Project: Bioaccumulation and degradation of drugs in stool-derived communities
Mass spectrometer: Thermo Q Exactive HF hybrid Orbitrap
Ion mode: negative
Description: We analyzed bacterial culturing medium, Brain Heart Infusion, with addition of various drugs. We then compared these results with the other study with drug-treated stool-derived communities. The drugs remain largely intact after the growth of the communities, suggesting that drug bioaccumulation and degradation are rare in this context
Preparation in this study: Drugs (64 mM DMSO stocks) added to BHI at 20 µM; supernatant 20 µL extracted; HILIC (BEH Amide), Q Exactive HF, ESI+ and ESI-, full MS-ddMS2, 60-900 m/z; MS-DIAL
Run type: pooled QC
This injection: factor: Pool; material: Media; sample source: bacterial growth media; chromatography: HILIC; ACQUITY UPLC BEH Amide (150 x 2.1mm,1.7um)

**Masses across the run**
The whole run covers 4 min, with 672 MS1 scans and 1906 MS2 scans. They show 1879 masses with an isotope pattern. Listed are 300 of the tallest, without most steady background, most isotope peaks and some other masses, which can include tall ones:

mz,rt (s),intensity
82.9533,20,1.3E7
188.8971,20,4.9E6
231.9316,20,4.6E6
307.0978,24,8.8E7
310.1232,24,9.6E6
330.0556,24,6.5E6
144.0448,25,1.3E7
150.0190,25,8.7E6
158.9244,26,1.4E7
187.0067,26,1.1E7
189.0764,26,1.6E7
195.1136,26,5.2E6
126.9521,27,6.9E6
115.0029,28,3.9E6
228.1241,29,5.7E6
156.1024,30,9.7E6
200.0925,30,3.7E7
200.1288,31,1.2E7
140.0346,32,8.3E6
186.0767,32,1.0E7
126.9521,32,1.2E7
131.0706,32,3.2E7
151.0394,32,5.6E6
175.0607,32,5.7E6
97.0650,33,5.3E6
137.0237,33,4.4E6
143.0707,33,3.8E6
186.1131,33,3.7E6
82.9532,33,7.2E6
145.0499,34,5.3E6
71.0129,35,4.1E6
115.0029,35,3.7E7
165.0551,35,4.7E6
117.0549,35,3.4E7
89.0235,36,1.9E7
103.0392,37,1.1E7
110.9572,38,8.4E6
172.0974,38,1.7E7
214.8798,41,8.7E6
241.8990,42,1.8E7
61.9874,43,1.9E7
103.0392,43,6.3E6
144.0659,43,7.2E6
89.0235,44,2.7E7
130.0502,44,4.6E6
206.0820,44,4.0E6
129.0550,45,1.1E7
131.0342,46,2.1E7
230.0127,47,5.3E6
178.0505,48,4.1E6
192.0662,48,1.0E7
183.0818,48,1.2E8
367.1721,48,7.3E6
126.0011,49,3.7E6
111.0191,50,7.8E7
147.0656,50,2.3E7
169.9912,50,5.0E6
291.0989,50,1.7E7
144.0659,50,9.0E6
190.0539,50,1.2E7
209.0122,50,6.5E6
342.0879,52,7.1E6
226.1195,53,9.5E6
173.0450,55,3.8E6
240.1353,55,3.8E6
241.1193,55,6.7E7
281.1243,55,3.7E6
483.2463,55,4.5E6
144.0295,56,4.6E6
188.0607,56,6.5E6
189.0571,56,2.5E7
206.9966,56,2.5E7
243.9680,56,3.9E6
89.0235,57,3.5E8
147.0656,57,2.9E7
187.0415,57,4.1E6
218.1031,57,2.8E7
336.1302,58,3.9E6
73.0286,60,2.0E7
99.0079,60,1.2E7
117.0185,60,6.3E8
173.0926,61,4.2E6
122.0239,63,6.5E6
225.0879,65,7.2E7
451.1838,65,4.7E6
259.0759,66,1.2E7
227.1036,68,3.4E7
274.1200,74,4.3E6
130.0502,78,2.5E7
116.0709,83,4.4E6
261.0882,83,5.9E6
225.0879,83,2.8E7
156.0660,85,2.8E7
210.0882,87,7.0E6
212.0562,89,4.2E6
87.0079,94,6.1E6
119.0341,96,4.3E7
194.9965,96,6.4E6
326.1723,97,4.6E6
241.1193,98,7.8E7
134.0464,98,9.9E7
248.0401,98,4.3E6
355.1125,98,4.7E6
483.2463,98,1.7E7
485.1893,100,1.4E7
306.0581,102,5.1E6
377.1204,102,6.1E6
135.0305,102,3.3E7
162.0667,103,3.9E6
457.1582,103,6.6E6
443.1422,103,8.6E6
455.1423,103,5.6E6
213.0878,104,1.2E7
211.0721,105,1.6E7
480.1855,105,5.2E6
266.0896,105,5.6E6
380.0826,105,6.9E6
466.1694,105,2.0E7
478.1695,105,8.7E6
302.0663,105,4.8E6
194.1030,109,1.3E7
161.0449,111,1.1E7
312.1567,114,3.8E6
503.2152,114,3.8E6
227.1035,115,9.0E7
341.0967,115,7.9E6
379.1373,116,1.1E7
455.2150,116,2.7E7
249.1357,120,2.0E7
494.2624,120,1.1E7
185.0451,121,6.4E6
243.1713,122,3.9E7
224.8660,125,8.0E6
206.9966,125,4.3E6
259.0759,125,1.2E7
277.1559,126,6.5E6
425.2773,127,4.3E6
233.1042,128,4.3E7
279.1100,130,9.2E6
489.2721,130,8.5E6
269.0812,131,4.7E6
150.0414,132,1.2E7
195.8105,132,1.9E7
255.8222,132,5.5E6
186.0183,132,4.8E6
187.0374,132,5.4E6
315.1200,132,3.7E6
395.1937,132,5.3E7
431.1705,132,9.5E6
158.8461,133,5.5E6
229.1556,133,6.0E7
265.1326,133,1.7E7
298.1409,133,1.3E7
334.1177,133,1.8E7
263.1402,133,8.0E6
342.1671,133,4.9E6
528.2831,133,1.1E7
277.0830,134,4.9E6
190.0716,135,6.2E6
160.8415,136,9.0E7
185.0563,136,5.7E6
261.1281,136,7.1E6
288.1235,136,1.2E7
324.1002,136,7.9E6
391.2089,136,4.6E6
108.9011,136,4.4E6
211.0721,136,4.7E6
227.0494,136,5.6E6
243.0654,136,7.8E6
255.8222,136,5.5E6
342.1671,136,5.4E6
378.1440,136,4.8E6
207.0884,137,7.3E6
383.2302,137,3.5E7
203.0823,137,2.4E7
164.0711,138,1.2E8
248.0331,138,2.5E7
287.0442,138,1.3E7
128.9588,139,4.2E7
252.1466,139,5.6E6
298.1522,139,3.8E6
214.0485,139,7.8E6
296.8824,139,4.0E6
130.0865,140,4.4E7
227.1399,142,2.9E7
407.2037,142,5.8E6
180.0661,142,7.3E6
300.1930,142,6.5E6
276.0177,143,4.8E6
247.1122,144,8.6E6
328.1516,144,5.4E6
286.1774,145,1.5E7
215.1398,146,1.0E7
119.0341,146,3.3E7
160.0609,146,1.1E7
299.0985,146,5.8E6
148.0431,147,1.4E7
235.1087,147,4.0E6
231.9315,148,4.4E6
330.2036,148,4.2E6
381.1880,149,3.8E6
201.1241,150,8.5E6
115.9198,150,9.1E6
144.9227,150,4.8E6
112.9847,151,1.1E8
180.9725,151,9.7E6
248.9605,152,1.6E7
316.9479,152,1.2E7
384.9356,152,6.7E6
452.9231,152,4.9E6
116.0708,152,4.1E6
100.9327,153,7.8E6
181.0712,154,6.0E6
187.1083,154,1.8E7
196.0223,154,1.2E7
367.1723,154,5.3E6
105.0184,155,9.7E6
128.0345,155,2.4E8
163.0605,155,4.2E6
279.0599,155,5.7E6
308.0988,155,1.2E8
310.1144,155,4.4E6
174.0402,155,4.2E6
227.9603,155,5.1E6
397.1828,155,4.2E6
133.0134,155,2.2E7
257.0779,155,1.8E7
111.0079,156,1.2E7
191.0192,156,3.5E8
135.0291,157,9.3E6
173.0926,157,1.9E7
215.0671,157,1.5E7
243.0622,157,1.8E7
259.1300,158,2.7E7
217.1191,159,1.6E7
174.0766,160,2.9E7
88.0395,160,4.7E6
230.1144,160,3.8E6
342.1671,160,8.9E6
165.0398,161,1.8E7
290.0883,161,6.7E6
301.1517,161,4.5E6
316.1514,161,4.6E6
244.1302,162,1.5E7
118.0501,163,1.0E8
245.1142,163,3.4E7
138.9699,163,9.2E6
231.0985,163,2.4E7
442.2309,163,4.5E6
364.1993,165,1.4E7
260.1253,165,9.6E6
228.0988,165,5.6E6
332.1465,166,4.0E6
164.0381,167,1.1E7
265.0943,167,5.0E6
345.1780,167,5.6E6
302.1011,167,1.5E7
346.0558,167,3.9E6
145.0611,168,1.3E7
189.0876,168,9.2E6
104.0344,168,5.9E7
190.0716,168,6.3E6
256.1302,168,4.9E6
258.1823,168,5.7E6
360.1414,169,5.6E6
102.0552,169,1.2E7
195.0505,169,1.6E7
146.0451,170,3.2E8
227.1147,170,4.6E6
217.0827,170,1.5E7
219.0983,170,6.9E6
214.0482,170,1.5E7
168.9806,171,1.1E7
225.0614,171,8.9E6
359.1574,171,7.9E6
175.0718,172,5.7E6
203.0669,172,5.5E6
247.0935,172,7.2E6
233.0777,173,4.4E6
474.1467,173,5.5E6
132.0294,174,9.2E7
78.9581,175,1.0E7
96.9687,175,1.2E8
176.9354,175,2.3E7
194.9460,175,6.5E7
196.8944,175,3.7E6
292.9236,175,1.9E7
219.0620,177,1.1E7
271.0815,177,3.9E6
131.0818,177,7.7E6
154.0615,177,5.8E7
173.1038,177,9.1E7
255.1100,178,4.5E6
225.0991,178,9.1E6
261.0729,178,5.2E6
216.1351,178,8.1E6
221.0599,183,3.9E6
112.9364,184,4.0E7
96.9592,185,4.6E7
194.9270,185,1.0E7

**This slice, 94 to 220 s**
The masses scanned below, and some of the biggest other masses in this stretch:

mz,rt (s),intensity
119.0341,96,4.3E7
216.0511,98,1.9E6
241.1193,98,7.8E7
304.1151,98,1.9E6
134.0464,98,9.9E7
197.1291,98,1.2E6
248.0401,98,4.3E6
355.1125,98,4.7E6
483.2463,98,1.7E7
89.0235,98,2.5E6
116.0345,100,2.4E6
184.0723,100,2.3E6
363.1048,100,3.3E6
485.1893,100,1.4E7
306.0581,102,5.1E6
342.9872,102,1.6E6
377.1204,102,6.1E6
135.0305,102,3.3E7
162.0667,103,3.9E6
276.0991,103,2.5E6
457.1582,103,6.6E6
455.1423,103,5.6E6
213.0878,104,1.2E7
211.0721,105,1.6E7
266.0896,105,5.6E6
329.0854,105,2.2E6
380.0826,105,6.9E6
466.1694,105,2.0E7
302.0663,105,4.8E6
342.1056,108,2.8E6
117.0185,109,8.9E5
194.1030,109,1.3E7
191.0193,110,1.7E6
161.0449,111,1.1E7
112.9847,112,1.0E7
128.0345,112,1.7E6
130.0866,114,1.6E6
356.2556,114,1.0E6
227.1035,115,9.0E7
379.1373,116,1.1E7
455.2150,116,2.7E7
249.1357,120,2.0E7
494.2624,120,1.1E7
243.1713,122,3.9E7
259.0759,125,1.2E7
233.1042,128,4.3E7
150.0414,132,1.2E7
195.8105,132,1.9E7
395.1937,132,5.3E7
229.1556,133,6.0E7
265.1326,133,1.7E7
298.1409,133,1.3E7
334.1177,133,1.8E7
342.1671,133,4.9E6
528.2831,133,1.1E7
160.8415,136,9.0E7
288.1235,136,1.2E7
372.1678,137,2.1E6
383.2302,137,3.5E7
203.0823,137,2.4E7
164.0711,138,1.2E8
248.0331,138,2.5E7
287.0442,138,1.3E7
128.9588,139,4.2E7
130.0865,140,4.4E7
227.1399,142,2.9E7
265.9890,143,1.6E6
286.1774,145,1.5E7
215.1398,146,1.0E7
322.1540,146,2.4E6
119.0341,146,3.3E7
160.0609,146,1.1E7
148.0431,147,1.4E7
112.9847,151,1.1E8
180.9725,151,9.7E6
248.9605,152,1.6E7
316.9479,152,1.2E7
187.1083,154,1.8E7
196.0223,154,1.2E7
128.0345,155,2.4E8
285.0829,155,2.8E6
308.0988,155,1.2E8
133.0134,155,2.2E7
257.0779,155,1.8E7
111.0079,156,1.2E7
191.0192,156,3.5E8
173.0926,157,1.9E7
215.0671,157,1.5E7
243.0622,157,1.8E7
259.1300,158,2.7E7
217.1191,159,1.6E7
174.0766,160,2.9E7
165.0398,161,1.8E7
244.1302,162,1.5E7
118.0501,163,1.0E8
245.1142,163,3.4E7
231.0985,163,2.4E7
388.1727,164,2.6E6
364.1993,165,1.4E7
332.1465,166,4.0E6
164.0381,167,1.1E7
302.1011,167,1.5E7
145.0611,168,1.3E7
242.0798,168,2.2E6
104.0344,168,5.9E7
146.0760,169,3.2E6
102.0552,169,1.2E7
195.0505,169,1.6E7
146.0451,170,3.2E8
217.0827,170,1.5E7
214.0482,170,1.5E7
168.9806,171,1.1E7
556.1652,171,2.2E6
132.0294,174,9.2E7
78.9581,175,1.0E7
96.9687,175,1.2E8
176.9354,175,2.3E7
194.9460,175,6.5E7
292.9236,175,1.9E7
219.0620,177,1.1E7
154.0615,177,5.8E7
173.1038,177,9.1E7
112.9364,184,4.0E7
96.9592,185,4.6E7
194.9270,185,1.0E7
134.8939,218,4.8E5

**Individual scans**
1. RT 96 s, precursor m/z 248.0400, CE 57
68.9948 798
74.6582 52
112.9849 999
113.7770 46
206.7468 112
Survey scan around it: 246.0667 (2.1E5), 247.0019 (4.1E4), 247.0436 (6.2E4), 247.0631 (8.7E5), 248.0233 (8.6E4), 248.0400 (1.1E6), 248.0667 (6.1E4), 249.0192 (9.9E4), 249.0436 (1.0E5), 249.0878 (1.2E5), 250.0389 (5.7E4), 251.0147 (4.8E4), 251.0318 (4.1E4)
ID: [M+CF3COO]- of C5H5N5, probably Adenine, Nc1nc[nH]c2ncnc1-2. Another ion of the same compound would help confirm this. Estimated probability 0.88.
Fragment ions: 112.9849 C2F3O2-; 68.9948 CF3-

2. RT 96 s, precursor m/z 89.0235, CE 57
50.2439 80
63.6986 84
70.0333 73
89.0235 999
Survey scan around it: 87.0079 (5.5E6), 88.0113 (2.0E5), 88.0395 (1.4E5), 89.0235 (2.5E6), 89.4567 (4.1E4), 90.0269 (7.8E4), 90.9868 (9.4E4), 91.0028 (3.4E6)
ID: Ion formula probably C3H5O3-. Possibly formed in the source.

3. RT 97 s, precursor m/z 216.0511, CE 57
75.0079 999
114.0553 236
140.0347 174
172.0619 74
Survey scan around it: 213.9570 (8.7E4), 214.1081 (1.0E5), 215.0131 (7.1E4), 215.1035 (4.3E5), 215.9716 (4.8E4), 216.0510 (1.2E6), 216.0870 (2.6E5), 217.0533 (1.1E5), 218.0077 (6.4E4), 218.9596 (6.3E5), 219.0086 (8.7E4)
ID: Appears at about the same time as scan 1, and the two masses fit one molecule, C5H5N5, as [M+CF3COO]- there and [M-H+CH3COONa]- here. Going by this scan only: C8H10NO6-; most likely C8H11NO6 as [M-H]-. No structure assigned. Estimated probability 0.98. Class: Carboxylic acids and derivatives.
Candidates for C8H11NO6 [M-H]-, with the chance of each: 15% O=C(O)COC(=O)N1CCCC1C(=O)O (in silico); 85% something else
Fragment ions: 140.0347 C6H6NO3-; 114.0553 C5H8NO2-; 75.0079 C2H3O3-

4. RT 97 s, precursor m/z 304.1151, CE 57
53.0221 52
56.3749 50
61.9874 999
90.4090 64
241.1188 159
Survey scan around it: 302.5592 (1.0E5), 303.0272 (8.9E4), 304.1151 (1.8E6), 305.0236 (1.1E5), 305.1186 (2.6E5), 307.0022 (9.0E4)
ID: Ion formula probably C11H18N3O7-. A better scan would help confirm this. Estimated probability 0.69.

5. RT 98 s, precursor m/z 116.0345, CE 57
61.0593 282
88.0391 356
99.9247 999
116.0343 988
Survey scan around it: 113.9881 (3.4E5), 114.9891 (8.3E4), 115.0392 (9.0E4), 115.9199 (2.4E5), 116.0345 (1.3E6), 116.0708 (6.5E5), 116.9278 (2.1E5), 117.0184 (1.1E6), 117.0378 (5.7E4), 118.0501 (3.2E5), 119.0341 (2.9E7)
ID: Ion formula C4H6NO3-; adduct and structure open. A better scan would help confirm this.

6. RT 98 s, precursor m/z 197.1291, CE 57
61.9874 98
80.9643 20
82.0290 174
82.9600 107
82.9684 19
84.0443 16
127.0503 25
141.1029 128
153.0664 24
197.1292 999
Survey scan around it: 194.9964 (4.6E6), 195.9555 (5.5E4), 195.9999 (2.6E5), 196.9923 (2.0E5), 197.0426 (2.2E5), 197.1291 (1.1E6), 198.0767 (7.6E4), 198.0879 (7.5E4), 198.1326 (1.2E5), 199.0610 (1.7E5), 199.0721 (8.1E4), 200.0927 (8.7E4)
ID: Ion formula C10H17N2O2-; adduct and structure open. Estimated probability 0.99. Class: Carboxylic acids and derivatives.
Fragment ions: 197.1292 C10H17N2O2- precursor; 153.0664 C7H9N2O2-; 141.1029 C7H13N2O-; 127.0503 C5H7N2O2-; 84.0443 C4H6NO-; 82.0290 C4H4NO-

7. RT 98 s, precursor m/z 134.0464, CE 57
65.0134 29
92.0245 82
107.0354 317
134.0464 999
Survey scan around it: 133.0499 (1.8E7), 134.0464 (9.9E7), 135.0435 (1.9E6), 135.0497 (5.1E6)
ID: Appears at about the same time as scan 1, and the two masses fit one molecule, C5H5N5, as [M+CF3COO]- there and [M-H]- here. Putatively Adenine (C5H5N5, [M-H]-): n1cnc2[nH]cnc(N)c1-2. Class: Organoheterocyclic compounds > Imidazopyrimidines.
Fragment ions: 134.0464 C5H4N5- precursor; 107.0354 C4H3N4-; 92.0245 C4H2N3-; 65.0134 C3HN2-

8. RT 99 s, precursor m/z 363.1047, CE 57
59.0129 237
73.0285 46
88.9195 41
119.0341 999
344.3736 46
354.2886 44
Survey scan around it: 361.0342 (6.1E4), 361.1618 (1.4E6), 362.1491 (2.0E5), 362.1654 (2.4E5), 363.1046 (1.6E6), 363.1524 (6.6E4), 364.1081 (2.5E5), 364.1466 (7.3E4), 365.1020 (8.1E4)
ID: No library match. Tentative formulas, best first: C13H19N2O10- 0.47; C11H24O11P- 0.36.

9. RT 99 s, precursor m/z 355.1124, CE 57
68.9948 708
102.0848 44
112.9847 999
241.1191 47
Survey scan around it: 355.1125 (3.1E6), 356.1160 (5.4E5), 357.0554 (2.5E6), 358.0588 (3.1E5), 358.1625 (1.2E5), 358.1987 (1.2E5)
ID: C13H18F3N2O6-; most likely C11H18N2O4 as [M+CF3COO]-. No structure assigned. Estimated probability 0.93. Class: Carboxylic acids and derivatives. Another ion of the same compound would help confirm this.
Fragment ions: 112.9847 C2F3O2-; 68.9948 CF3-

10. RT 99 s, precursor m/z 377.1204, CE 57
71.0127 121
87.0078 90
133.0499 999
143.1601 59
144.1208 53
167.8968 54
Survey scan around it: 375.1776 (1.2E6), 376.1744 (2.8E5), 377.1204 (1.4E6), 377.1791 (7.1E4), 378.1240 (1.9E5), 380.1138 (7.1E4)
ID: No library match. Tentative formulas, best first: C12H26O11P- 0.52; C14H21N2O10- 0.26. If C12H26O11P-: assigned ions: 133.0499 C5H9O4-, 87.0078 C3H3O3-, 71.0127 C3H3O2-.

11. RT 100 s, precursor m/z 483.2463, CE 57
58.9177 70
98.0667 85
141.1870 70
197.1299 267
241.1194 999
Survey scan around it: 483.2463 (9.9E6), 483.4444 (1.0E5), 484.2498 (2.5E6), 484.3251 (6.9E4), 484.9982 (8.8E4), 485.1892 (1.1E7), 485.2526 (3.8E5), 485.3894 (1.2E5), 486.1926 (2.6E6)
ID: Appears at about the same time as scan 9, and together they fit one molecule, C11H18N2O4, as [M+CF3COO]- there and [2M-H]- here. That would make the ion C22H35N4O8-.
Fragment ions: 241.1194 C11H17N2O4-

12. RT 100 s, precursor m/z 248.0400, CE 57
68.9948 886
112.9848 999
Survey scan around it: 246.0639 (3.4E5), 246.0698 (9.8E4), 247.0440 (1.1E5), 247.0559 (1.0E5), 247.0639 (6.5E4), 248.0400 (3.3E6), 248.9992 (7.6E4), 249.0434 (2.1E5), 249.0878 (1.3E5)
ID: [M+CF3COO]- of C5H5N5, probably Adenine, Nc1nc[nH]c2ncnc1-2. Another ion of the same compound would help confirm this. Estimated probability 0.88.
Fragment ions: 112.9848 C2F3O2-; 68.9948 CF3-

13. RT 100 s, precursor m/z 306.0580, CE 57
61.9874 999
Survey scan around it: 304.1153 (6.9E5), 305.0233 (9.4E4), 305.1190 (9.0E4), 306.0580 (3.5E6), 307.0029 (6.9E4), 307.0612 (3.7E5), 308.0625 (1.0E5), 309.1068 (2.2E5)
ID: Likely inorganic or metal-containing ion. Estimated probability 0.65.

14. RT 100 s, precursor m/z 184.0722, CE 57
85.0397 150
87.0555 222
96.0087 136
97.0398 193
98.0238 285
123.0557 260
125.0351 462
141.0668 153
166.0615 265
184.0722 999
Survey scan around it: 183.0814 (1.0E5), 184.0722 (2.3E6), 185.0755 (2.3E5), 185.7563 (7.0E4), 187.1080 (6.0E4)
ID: Tentatively 2-(5-methyl-3,6-dioxopiperazin-2-yl)acetamide, CC1NC(=O)C(CC(N)=O)NC1=O or a related isomer (C7H11N3O3, [M-H]-). Estimated probability 0.68. Class: Carboxylic acids and derivatives.
Fragment ions: 184.0722 C7H10N3O3- precursor; 166.0615 C7H8N3O2-; 141.0668 C6H9N2O2-; 125.0351 C5H5N2O2-; 123.0557 C6H7N2O-; 98.0238 C4H4NO2-; 97.0398 C4H5N2O-; 96.0087 C4H2NO2-; 87.0555 C3H7N2O-; 85.0397 C3H5N2O-

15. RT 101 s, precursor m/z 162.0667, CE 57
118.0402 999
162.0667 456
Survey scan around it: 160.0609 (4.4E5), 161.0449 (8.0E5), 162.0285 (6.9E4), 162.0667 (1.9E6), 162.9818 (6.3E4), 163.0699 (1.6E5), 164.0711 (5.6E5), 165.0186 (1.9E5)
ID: Ion formula probably C8H8N3O-. Estimated probability 0.72.
Fragment ions: 162.0667 C8H8N3O- precursor; 118.0402 C6H4N3-

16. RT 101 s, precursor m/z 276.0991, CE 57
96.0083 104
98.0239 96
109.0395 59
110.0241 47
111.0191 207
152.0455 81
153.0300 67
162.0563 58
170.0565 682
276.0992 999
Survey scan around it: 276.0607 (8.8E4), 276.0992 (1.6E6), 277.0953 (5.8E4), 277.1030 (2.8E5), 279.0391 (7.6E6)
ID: C13H14N3O4-; most likely C13H15N3O4 as [M-H]-. No structure assigned. Estimated probability 0.92. Class: Carboxylic acids and derivatives.
Candidates for C13H15N3O4 [M-H]-, with the chance of each: 18% NC(=O)CC1NC(=O)C(Cc2ccc(O)cc2)NC1=O (in silico); 3% O=C1CNC(=O)C(Cc2ccc(O)cc2)NC(=O)CN1 (in silico); 79% something else
Fragment ions: 276.0992 C13H14N3O4- precursor; 170.0565 C6H8N3O3-; 162.0563 C9H8NO2-; 153.0300 C6H5N2O3-; 152.0455 C6H6N3O2-; 111.0191 C4H3N2O2-; 110.0241 C5H4NO2-; 109.0395 C5H5N2O-; 98.0239 C4H4NO2-; 96.0083 C4H2NO2-

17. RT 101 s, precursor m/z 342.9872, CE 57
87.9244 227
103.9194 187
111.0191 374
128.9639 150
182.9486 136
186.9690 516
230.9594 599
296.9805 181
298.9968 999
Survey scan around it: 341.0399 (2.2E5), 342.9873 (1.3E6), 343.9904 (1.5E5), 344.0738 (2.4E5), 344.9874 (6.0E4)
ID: Likely inorganic or metal-containing ion. Estimated probability 0.80.

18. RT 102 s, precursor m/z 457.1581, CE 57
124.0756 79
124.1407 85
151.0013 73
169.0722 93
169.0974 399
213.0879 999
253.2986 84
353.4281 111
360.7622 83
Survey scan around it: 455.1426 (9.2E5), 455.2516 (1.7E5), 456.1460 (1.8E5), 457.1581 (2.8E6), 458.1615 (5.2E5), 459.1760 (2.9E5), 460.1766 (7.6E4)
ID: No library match. Tentative formulas, best first: C18H25N4O10- 0.16.

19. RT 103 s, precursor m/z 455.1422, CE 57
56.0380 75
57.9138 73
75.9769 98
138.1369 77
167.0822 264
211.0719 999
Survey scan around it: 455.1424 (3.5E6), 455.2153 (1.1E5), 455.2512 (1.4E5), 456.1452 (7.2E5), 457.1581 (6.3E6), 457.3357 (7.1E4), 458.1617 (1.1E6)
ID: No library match. Tentative formulas, best first: C18H23N4O10- 0.10.

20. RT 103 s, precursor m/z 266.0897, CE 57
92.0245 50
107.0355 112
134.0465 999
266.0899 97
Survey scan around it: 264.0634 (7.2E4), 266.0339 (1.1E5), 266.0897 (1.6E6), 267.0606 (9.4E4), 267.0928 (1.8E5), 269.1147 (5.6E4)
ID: [M-H]- of C10H13N5O4, probably Adenosine, Nc1ncnc2c1ncn2C1OC(CO)C(O)C1O. Estimated probability 0.78.
Candidates for C10H13N5O4 [M-H]-, with the chance of each: 78% Adenosine, Nc1ncnc2c1ncn2C1OC(CO)C(O)C1O; 22% something else
Fragment ions: 266.0899 C10H12N5O4- precursor; 134.0465 C5H4N5- deprotonated adenine; 92.0245 C4H2N3-

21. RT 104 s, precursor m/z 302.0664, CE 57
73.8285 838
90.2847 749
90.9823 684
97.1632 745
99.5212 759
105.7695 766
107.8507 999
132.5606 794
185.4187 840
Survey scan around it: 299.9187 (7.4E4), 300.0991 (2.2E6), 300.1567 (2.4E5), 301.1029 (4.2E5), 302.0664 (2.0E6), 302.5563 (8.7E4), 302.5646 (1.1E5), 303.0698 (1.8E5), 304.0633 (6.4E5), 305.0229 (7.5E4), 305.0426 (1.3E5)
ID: Comes out with scan 20, and together they fit one molecule, C10H13N5O4, as [M-H]- there and [M+Cl]- here. So this ion is probably C10H13ClN5O4-.

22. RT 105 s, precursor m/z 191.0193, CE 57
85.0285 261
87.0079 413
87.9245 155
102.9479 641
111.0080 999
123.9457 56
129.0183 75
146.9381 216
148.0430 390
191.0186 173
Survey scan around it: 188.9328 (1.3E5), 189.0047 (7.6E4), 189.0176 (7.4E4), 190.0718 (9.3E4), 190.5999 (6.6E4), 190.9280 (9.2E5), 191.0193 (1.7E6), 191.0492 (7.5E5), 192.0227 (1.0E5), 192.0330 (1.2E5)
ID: [M-H]- of C6H8O7, probably Citric acid, O=C(O)CC(O)(CC(=O)O)C(=O)O. Estimated probability 0.87. Class: Carboxylic acids and derivatives. The spectrum may be mixed.
Candidates for C6H8O7 [M-H]-, with the chance of each: 87% Citric acid, O=C(O)CC(O)(CC(=O)O)C(=O)O; 13% something else
Fragment ions: 191.0186 C6H7O7- precursor; 129.0183 C5H5O4-; 111.0080 C5H3O3-; 87.0079 C3H3O3-; 85.0285 C4H5O2-

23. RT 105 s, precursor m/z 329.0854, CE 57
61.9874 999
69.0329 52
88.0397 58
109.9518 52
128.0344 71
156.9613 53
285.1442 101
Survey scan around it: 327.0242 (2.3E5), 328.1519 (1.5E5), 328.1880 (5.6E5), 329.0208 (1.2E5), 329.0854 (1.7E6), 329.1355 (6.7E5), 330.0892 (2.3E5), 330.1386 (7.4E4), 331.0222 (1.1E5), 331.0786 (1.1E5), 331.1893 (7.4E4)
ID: Comes out with scan 20, and the two masses fit one molecule, C10H13N5O4, as [M-H]- there and [M+NO3]- here. Without that clue: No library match. Formula: undetermined.

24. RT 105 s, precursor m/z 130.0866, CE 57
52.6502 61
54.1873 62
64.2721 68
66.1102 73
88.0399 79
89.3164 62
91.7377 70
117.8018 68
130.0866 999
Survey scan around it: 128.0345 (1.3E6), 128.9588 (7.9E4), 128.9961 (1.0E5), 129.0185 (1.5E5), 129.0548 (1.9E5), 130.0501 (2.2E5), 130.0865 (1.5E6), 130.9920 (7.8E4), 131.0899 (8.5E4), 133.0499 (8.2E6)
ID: Ion formula C6H12NO2-; adduct and structure open. A better scan would help confirm this.

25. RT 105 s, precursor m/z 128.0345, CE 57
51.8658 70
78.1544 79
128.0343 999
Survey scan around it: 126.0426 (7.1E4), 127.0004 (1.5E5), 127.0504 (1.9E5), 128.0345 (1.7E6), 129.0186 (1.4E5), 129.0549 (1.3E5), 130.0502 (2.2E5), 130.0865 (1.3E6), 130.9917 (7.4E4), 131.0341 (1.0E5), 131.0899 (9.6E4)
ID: Ion formula probably C5H6NO3-. A better scan would help confirm this.

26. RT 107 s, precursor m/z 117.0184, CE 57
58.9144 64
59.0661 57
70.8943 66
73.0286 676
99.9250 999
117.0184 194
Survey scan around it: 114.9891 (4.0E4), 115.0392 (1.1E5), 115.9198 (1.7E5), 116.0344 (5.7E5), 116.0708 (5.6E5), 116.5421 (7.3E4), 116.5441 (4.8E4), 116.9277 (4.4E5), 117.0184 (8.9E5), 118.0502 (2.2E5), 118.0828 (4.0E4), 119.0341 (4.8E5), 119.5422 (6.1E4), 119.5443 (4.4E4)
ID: Ion formula probably C4H5O4-.

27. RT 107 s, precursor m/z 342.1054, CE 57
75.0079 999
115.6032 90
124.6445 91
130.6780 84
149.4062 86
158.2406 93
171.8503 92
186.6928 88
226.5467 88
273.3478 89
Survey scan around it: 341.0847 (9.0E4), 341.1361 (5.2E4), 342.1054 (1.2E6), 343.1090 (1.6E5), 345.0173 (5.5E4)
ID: Ion formula probably C12H16N5O7-. Estimated probability 0.54.
Fragment ions: 75.0079 C2H3O3-

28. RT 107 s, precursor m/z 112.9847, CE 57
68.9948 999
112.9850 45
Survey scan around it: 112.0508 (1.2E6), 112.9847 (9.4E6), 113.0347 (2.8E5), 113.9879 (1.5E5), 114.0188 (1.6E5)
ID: [M-H]- of C2HF3O2, probably Trifluoroacetic acid, O=C(O)C(F)(F)F. Estimated probability 0.77. Class: Carboxylic acids and derivatives. A better scan would help confirm this.
Candidates for C2HF3O2 [M-H]-, with the chance of each: 77% Trifluoroacetic acid, O=C(O)C(F)(F)F; 23% something else
Fragment ions: 112.9850 C2F3O2- precursor; 68.9948 CF3-

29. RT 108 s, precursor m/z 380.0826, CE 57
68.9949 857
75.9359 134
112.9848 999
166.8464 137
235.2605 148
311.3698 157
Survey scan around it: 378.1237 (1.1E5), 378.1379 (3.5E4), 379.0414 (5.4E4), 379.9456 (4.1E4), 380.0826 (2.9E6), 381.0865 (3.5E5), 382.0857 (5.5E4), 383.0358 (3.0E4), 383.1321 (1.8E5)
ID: Elutes with scan 20, and together they fit one molecule, C10H13N5O4, as [M-H]- there and [M+CF3COO]- here. [M+CF3COO]- of C10H13N5O4, probably Adenosine, Nc1ncnc2c1ncn2C1OC(CO)C(O)C1O. Another ion of the same compound would help confirm this. Estimated probability 0.73.
Fragment ions: 112.9848 C2F3O2-; 68.9949 CF3-

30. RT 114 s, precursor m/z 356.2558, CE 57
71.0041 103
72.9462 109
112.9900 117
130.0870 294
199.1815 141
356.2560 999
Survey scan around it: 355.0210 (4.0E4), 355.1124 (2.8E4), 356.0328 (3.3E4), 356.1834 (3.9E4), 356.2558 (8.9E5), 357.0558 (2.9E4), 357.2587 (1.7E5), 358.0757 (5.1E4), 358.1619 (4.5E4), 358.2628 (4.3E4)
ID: Tentatively Ile-Ile-Leu, CCC(C)C(N)C(=O)NC(C(=O)NC(CC(C)C)C(=O)O)C(C)CC or a related isomer (C18H35N3O4, [M-H]-). A better scan would help confirm this. Estimated probability 0.50.
Fragment ions: 356.2560 C18H34N3O4- precursor; 199.1815 C11H23N2O-; 130.0870 C6H12NO2-

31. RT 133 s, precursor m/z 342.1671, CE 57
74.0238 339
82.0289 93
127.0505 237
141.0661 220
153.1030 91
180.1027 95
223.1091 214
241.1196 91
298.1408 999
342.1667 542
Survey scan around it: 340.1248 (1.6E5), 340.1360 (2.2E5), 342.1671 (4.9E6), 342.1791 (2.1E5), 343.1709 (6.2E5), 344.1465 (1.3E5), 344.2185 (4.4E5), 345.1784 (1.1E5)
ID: C15H24N3O6-; most likely C15H25N3O6 as [M-H]-. No structure assigned. Estimated probability 0.99.
Candidates for C15H25N3O6 [M-H]-, with the chance of each: 6% CC(C)CC(NC(=O)C1CCC(=O)N1)C(=O)NC(C(=O)O)C(C)O (in silico); 5% CCC(C)C(NC(=O)C1CCC(=O)N1)C(=O)NC(C(=O)O)C(C)O (in silico); 89% something else
Fragment ions: 342.1667 C15H24N3O6- precursor; 241.1196 C11H17N2O4-; 223.1091 C11H15N2O3-; 180.1027 C10H14NO2-; 153.1030 C8H13N2O-; 141.0661 C6H9N2O2-; 127.0505 C5H7N2O2-; 82.0289 C4H4NO-; 74.0238 C2H4NO2-

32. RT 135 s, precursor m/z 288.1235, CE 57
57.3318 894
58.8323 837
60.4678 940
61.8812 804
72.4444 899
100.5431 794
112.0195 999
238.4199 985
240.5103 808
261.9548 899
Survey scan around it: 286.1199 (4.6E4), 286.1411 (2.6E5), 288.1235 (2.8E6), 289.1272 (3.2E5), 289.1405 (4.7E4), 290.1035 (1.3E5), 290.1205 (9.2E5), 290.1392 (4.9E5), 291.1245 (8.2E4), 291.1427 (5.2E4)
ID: Ion formula C11H19ClN5O2-; adduct and structure open. Another ion of the same compound would help confirm this. Some main peaks are unassigned, so the spectrum may be mixed.

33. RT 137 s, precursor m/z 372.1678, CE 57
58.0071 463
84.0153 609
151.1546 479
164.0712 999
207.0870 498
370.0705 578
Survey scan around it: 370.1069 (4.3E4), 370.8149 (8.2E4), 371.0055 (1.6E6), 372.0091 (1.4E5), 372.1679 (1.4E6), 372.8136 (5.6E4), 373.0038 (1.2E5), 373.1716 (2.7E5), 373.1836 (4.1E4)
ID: Ion formula probably C15H28ClN3NaO4-. Another ion of the same compound would help confirm this.

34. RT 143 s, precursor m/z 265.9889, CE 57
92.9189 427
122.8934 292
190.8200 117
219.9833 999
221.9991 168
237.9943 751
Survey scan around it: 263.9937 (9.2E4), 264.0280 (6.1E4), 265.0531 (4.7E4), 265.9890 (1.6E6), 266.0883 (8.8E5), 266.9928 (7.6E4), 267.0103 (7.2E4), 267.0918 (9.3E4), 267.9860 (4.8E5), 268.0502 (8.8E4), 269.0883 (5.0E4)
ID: Likely inorganic or metal-containing ion. Estimated probability 0.80.

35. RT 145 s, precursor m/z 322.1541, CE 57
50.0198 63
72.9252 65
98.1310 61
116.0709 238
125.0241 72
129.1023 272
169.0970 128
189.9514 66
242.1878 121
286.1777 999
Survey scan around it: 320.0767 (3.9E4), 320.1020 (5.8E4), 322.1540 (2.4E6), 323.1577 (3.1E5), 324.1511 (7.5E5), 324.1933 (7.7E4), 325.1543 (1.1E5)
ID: C13H25ClN3O4-; most likely C13H25N3O4 as [M+Cl]-. No structure assigned.

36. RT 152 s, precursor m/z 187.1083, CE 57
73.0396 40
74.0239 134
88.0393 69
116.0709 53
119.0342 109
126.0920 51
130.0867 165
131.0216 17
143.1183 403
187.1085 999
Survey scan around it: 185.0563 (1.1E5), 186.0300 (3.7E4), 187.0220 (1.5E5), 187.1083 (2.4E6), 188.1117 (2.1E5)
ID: Ion formula C8H15N2O3-; adduct and structure open. Estimated probability 0.90. Class: Carboxylic acids and derivatives. A better scan would help confirm this.
Fragment ions: 187.1085 C8H15N2O3- precursor; 143.1183 C7H15N2O-; 130.0867 C6H12NO2-; 126.0920 C7H12NO-; 116.0709 C5H10NO2-; 88.0393 C3H6NO2-; 74.0239 C2H4NO2-; 73.0396 C2H5N2O-

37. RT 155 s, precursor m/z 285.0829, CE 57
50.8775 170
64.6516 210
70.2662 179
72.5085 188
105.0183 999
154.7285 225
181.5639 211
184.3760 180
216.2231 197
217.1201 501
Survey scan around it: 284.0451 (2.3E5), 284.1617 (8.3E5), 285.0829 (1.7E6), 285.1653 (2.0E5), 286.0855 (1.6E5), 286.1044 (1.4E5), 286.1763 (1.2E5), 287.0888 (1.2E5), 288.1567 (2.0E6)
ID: Ion formula probably C9H17O10-. Some main peaks are unassigned, so the spectrum may be mixed.

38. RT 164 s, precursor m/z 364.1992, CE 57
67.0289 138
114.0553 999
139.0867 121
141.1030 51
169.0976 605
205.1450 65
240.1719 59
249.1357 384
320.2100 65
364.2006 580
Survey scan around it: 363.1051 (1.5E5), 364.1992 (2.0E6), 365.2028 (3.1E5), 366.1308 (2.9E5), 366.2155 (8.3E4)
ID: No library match. Formula: undetermined.

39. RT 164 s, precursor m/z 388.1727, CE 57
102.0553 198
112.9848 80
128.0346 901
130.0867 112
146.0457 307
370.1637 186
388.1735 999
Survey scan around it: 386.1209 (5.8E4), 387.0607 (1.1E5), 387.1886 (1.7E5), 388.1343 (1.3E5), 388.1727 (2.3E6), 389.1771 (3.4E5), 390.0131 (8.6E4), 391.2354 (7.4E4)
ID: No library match. Formula: undetermined.

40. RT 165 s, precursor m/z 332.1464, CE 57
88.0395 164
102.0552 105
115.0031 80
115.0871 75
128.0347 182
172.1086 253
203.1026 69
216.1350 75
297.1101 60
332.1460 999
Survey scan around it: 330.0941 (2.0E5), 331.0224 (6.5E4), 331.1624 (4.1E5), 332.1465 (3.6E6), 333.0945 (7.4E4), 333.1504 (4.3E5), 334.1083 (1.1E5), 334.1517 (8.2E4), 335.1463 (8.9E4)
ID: Ion formula probably C13H22N3O7-. Estimated probability 0.61.
Candidates for C13H23N3O7 [M-H]-, with the chance of each: 13% Val-Ser-Glu, CC(C)C(N)C(=O)NC(CO)C(=O)NC(CCC(=O)O)C(=O)O; 7% Thr-Val-Asp, CC(C)C(NC(=O)C(N)C(C)O)C(=O)NC(CC(=O)O)C(=O)O; 5% Val-Thr-Asp, CC(C)C(N)C(=O)NC(C(=O)NC(CC(=O)O)C(=O)O)C(C)O; 4% Ser-Val-Glu, CC(C)C(NC(=O)C(N)CO)C(=O)NC(CCC(=O)O)C(=O)O; 3% COC(=O)C(CCCCN)NC(=O)NC(CCC(=O)O)C(=O)O; 68% something else
Fragment ions: 332.1460 C13H22N3O7- precursor; 203.1026 C8H15N2O4-; 172.1086 C7H14N3O2-; 128.0347 C5H6NO3-; 115.0871 C5H11N2O-; 115.0031 C4H3O4-; 102.0552 C4H8NO2-; 88.0395 C3H6NO2-

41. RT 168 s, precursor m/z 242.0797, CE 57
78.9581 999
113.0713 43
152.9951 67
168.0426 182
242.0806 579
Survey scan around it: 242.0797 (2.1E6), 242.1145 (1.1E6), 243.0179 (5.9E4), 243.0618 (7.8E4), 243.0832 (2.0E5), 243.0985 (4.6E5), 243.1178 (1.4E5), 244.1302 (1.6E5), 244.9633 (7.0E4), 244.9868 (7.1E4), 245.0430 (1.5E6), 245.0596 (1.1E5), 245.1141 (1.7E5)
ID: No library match. Tentative formulas, best first: C7H17NO6P- 0.84. The first would be C7H18NO6P as [M-H]-. If C7H17NO6P-: assigned product ions: 168.0426 C4H11NO4P-, 152.9951 C3H6O5P-, 78.9581 O3P-.

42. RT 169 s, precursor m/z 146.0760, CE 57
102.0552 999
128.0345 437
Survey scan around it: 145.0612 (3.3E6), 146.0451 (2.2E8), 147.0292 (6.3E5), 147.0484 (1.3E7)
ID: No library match. Formula: undetermined. The spectrum may be mixed.

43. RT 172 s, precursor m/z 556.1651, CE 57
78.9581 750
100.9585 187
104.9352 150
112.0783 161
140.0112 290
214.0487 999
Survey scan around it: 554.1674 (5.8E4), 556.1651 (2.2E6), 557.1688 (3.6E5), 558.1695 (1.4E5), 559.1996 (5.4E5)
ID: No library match. Tentative formulas, best first: C28H32NO7P2- 0.44.

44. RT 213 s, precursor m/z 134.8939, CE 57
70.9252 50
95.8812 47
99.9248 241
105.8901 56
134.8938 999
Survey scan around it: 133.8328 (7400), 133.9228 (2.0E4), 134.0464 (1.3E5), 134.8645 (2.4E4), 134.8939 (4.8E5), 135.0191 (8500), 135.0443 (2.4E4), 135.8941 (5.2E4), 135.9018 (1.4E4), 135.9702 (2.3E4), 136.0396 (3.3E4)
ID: Likely inorganic or metal-containing ion. Estimated probability 0.65.

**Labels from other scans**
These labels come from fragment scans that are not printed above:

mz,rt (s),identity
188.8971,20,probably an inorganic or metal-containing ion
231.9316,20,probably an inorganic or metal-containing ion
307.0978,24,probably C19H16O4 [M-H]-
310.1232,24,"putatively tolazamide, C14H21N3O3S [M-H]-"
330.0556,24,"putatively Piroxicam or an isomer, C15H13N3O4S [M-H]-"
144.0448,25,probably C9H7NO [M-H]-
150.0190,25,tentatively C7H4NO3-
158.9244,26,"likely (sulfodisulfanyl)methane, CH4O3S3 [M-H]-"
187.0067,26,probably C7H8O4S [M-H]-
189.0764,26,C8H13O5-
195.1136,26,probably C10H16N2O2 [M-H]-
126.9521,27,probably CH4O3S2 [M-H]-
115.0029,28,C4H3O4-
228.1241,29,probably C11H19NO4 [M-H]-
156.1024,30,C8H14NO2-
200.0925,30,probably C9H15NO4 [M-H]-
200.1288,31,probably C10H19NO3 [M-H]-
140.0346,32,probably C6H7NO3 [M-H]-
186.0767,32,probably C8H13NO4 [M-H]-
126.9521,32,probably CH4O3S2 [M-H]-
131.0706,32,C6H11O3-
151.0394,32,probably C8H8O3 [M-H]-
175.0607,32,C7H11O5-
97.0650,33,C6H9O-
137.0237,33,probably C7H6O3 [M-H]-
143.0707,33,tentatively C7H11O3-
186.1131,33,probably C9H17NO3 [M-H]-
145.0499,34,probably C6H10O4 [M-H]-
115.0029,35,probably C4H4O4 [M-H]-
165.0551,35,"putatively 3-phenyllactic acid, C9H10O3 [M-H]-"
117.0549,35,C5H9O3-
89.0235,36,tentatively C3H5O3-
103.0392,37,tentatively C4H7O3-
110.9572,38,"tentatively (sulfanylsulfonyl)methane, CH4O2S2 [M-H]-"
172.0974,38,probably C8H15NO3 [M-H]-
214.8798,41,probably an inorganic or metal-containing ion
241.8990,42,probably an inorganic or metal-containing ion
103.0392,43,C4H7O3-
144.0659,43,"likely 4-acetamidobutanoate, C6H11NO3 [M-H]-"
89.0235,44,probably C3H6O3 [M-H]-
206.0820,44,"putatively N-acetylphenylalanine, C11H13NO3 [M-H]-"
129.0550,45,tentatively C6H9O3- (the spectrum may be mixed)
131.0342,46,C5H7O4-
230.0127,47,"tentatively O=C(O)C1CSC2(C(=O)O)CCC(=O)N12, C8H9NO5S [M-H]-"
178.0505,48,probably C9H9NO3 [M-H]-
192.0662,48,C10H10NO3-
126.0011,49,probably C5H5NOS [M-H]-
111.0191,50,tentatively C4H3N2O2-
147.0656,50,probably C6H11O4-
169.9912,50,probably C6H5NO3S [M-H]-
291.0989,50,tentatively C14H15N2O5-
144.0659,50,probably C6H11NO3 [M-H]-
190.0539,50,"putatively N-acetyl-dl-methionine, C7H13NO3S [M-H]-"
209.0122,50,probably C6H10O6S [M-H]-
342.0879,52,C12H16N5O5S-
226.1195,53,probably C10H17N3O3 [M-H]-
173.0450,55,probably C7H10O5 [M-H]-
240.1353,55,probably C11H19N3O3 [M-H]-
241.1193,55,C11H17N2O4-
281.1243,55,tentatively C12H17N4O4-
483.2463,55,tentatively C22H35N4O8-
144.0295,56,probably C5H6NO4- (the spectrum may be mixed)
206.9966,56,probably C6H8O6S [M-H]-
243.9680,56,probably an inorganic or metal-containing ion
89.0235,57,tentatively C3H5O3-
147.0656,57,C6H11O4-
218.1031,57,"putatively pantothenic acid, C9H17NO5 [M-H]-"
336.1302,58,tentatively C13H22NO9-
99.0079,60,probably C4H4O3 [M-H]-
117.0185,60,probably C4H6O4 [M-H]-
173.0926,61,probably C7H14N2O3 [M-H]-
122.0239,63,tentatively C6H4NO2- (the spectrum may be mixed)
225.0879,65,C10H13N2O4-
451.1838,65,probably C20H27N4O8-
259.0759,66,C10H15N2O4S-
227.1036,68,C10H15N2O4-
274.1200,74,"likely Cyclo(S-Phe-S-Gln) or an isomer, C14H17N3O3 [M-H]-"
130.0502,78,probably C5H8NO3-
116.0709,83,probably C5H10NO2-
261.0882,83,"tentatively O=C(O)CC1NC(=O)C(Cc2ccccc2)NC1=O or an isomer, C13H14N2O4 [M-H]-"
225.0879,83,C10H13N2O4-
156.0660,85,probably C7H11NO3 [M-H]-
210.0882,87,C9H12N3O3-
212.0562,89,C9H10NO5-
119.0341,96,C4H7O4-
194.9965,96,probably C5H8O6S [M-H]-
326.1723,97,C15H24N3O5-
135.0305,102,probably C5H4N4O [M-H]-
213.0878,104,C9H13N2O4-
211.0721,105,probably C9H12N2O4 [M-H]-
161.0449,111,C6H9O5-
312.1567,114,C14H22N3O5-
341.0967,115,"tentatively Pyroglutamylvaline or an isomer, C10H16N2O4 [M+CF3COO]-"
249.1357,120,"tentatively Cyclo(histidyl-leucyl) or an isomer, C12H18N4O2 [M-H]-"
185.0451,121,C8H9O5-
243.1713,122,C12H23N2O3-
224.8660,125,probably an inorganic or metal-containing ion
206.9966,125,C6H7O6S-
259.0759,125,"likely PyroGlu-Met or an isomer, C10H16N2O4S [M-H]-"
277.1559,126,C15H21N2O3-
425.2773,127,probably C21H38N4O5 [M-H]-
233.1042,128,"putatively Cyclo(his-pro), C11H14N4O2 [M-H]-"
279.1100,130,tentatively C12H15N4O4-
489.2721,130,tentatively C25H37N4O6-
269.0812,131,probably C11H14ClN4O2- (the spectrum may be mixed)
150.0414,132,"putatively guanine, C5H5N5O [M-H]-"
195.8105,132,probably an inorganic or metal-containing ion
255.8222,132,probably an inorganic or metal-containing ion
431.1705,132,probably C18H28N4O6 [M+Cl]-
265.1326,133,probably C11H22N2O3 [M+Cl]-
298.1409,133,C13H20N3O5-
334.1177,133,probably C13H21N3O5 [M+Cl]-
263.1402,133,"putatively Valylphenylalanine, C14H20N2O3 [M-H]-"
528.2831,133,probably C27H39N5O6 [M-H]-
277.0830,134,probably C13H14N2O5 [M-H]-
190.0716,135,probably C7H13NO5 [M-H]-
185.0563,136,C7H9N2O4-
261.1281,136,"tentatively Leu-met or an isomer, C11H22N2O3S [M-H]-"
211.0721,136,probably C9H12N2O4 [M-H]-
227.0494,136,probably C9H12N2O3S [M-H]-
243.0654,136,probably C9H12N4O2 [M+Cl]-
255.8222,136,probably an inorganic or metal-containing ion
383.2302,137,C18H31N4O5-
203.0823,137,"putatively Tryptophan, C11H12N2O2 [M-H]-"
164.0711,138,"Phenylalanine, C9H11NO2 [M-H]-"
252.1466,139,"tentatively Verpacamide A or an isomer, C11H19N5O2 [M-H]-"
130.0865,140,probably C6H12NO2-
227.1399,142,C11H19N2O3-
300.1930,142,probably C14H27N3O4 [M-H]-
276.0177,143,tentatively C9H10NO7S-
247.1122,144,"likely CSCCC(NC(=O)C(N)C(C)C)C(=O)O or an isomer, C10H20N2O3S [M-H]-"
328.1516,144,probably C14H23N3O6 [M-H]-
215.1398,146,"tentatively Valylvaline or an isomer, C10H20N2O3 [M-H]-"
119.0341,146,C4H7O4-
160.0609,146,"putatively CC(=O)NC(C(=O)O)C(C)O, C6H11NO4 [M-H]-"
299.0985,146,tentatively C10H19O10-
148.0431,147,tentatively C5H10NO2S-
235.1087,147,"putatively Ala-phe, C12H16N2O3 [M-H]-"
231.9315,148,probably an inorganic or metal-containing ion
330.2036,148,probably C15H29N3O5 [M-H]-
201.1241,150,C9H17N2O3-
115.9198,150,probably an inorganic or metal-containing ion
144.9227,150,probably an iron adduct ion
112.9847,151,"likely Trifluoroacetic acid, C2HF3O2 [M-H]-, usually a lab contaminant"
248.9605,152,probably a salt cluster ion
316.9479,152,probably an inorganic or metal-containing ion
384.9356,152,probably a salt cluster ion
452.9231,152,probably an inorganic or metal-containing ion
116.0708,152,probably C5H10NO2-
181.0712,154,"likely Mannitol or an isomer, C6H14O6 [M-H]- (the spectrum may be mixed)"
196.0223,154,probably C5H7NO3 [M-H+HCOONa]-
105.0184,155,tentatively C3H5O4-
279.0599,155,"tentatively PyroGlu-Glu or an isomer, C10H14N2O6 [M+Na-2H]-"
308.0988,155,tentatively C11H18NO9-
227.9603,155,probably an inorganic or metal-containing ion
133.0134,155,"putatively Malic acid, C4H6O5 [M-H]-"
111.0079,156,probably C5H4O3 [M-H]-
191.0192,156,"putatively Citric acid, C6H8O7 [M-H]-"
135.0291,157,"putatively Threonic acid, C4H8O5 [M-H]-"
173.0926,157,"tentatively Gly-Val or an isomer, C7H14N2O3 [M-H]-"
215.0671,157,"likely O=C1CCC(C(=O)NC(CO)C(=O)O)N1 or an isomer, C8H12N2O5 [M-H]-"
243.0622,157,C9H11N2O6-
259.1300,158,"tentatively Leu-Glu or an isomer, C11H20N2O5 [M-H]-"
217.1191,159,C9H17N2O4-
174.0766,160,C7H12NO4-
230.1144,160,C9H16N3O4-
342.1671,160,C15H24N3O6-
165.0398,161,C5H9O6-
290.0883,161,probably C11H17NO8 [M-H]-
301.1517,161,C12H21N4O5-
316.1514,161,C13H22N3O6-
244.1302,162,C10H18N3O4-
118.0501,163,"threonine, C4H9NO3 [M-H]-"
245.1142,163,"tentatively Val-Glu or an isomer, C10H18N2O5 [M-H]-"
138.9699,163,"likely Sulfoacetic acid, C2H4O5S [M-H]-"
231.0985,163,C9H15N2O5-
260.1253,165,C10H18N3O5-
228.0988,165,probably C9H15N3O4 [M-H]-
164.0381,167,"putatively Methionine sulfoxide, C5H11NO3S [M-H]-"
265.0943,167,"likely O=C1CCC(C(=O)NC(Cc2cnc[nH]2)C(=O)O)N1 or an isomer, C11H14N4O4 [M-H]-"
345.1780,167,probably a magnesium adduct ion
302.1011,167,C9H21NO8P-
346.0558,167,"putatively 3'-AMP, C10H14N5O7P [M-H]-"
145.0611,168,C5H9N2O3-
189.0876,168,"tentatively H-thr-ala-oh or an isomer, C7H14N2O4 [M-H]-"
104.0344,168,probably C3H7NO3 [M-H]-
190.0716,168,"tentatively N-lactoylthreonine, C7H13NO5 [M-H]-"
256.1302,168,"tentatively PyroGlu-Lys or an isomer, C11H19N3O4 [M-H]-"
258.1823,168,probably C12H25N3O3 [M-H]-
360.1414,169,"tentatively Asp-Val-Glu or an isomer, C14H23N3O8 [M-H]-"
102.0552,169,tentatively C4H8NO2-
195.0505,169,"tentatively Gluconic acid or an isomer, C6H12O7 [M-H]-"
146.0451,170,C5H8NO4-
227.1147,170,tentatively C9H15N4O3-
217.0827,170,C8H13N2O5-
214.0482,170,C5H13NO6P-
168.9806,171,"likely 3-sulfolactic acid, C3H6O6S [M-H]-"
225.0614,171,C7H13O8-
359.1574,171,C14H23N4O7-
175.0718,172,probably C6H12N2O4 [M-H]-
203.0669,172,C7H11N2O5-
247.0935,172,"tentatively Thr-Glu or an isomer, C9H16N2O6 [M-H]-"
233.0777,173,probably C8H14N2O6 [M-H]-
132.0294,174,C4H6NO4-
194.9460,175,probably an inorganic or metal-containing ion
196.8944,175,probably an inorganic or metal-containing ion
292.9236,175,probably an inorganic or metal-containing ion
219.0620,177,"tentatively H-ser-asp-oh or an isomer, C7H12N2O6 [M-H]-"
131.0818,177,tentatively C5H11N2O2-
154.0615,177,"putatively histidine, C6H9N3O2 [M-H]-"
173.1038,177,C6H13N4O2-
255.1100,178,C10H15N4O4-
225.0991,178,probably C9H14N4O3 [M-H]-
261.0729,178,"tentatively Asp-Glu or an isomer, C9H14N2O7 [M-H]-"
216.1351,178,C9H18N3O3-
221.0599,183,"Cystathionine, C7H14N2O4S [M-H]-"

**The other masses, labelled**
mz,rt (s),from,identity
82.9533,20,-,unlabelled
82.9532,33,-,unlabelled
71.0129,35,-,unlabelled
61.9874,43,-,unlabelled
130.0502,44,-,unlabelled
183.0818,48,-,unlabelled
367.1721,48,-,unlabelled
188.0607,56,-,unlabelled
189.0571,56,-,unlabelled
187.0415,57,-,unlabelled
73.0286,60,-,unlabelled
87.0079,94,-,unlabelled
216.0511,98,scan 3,probably C8H11NO6 [M-H]-
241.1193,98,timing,probably [M-H]- of the molecule that gives 355.1125 (C11H18N2O4)
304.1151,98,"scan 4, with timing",probably [M+NO3]- of the molecule that gives 355.1125 (C11H18N2O4)
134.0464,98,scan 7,"putatively Adenine, C5H5N5 [M-H]-"
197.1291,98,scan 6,C10H17N2O2-
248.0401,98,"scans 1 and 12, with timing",probably [M+CF3COO]- of the molecule that gives 134.0464 (putatively Adenine)
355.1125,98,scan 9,probably C11H18N2O4 [M+CF3COO]-
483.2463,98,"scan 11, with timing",probably [2M-H]- of the molecule that gives 355.1125 (C11H18N2O4)
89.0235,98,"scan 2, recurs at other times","tentatively C3H5O3- (perhaps background, or a peak's tail)"
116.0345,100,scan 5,probably C4H6NO3-
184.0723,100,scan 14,"tentatively 2-(5-methyl-3,6-dioxopiperazin-2-yl)acetamide or an isomer, C7H11N3O3 [M-H]-"
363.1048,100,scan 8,unlabelled
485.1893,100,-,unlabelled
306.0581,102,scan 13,probably an inorganic or metal-containing ion
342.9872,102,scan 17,probably an inorganic or metal-containing ion
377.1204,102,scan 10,unlabelled
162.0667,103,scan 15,tentatively C8H8N3O-
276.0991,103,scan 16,probably C13H15N3O4 [M-H]-
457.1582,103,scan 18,unlabelled
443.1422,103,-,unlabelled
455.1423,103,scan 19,unlabelled
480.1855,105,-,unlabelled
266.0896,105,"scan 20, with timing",probably [M-H]- of the molecule that gives 380.0826 (likely Adenosine)
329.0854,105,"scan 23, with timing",probably [M+NO3]- of the molecule that gives 380.0826 (likely Adenosine)
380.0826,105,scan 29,"likely Adenosine, C10H13N5O4 [M+CF3COO]-"
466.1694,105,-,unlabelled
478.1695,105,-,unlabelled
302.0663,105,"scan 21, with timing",probably [M+Cl]- of the molecule that gives 380.0826 (likely Adenosine)
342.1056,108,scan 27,tentatively C12H16N5O7-
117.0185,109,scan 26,tentatively C4H5O4-
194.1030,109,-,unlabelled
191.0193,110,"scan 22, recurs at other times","likely Citric acid, C6H8O7 [M-H]- (the spectrum may be mixed) (perhaps background, or a peak's tail)"
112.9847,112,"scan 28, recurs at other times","likely Trifluoroacetic acid, C2HF3O2 [M-H]-, usually a lab contaminant (perhaps background, or a peak's tail)"
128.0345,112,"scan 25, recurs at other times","tentatively C5H6NO3- (perhaps background, or a peak's tail)"
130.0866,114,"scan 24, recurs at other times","probably C6H12NO2- (perhaps background, or a peak's tail)"
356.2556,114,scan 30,"tentatively Ile-Ile-Leu or an isomer, C18H35N3O4 [M-H]-"
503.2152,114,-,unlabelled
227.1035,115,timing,probably [M-H]- of the molecule that gives 341.0967 (tentatively Pyroglutamylvaline or an isomer)
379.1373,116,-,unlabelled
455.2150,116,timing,probably [2M-H]- of the molecule that gives 341.0967 (tentatively Pyroglutamylvaline or an isomer)
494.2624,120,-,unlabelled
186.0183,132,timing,probably [M+Cl]- of the molecule that gives 150.0414 (putatively guanine)
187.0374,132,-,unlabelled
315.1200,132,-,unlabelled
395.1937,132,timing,probably [M-H]- of the molecule that gives 431.1705 (C18H28N4O6)
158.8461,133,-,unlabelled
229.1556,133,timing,probably [M-H]- of the molecule that gives 265.1326 (C11H22N2O3)
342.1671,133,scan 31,probably C15H25N3O6 [M-H]-
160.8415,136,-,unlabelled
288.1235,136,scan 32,probably C11H19ClN5O2- (the spectrum may be mixed)
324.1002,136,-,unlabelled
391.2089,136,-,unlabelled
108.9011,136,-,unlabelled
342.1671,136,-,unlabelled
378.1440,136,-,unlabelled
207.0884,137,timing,probably [M-H]- of the molecule that gives 243.0654 (C9H12N4O2)
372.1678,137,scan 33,tentatively C15H28ClN3NaO4-
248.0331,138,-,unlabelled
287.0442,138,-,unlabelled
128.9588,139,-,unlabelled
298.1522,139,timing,probably [M+HCOO]- of the molecule that gives 252.1466 (tentatively Verpacamide A or an isomer)
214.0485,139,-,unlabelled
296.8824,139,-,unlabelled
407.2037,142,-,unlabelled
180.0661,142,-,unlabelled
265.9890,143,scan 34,probably an inorganic or metal-containing ion
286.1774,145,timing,probably [M-H]- of the molecule that gives 322.1540 (C13H25N3O4)
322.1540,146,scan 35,probably C13H25N3O4 [M+Cl]-
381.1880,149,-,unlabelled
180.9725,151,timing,"probably [M-H+HCOONa]- of the molecule that gives 112.9847 (likely Trifluoroacetic acid), usually a lab contaminant"
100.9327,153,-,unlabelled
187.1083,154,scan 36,probably C8H15N2O3-
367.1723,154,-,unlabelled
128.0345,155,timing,probably [M-H]- of the molecule that gives 196.0223 (C5H7NO3)
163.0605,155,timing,probably [M-H-H2O]- of the molecule that gives 181.0712 (likely Mannitol or an isomer)
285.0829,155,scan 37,tentatively C9H17O10- (the spectrum may be mixed)
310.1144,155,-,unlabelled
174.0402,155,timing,probably [M+HCOO]- of the molecule that gives 196.0223 (C5H7NO3)
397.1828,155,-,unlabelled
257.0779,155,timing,probably [M-H]- of the molecule that gives 279.0599 (tentatively PyroGlu-Glu or an isomer)
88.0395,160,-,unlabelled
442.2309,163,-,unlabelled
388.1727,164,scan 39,unlabelled
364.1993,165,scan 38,unlabelled
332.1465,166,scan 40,tentatively C13H22N3O7-
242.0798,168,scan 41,unlabelled
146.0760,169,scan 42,unlabelled
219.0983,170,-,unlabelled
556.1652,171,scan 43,unlabelled
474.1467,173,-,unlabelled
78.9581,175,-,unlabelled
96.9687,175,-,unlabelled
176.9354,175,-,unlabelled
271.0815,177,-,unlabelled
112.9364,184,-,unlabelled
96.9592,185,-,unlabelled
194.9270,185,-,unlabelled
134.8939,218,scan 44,probably an inorganic or metal-containing ion

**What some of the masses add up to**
- At 98 s, 2 masses probably come from one molecule, putatively Adenine (C5H5N5): 134.0464 [M-H]- and 248.0401 [M+CF3COO]-.
- At 98 s, 4 masses probably come from one molecule, C11H18N2O4: 355.1125 [M+CF3COO]-, 241.1193 [M-H]-, 304.1151 [M+NO3]- and 483.2463 [2M-H]-.
- At 105 s, 4 masses probably come from one molecule, likely Adenosine (C10H13N5O4): 380.0826 [M+CF3COO]-, 266.0896 [M-H]-, 302.0663 [M+Cl]- and 329.0854 [M+NO3]-.
- At 115 s, 3 masses probably come from one molecule, tentatively Pyroglutamylvaline or an isomer (C10H16N2O4): 341.0967 [M+CF3COO]-, 227.1035 [M-H]- and 455.2150 [2M-H]-.
- At 132 s, 2 masses probably come from one molecule, putatively guanine (C5H5N5O): 150.0414 [M-H]- and 186.0183 [M+Cl]-.
- At 132 s, 2 masses probably come from one molecule, C18H28N4O6: 431.1705 [M+Cl]- and 395.1937 [M-H]-.
- At 133 s, 2 masses probably come from one molecule, C11H22N2O3: 265.1326 [M+Cl]- and 229.1556 [M-H]-.
- At 136 s, 2 masses probably come from one molecule, C9H12N4O2: 243.0654 [M+Cl]- and 207.0884 [M-H]-.
- At 139 s, 2 masses probably come from one molecule, tentatively Verpacamide A or an isomer (C11H19N5O2): 252.1466 [M-H]- and 298.1522 [M+HCOO]-.
- At 146 s, 2 masses probably come from one molecule, C13H25N3O4: 322.1540 [M+Cl]- and 286.1774 [M-H]-.
- At 151 s, 2 masses probably come from one molecule, likely Trifluoroacetic acid (C2HF3O2), usually a lab contaminant: 112.9847 [M-H]- and 180.9725 [M-H+HCOONa]-.
- At 154 s, 2 masses probably come from one molecule, likely Mannitol or an isomer (C6H14O6): 181.0712 [M-H]- and 163.0605 [M-H-H2O]-.
- At 154 s, 3 masses probably come from one molecule, C5H7NO3: 196.0223 [M-H+HCOONa]-, 128.0345 [M-H]- and 174.0402 [M+HCOO]-.
- At 155 s, 2 masses probably come from one molecule, tentatively PyroGlu-Glu or an isomer (C10H14N2O6): 279.0599 [M+Na-2H]- and 257.0779 [M-H]-.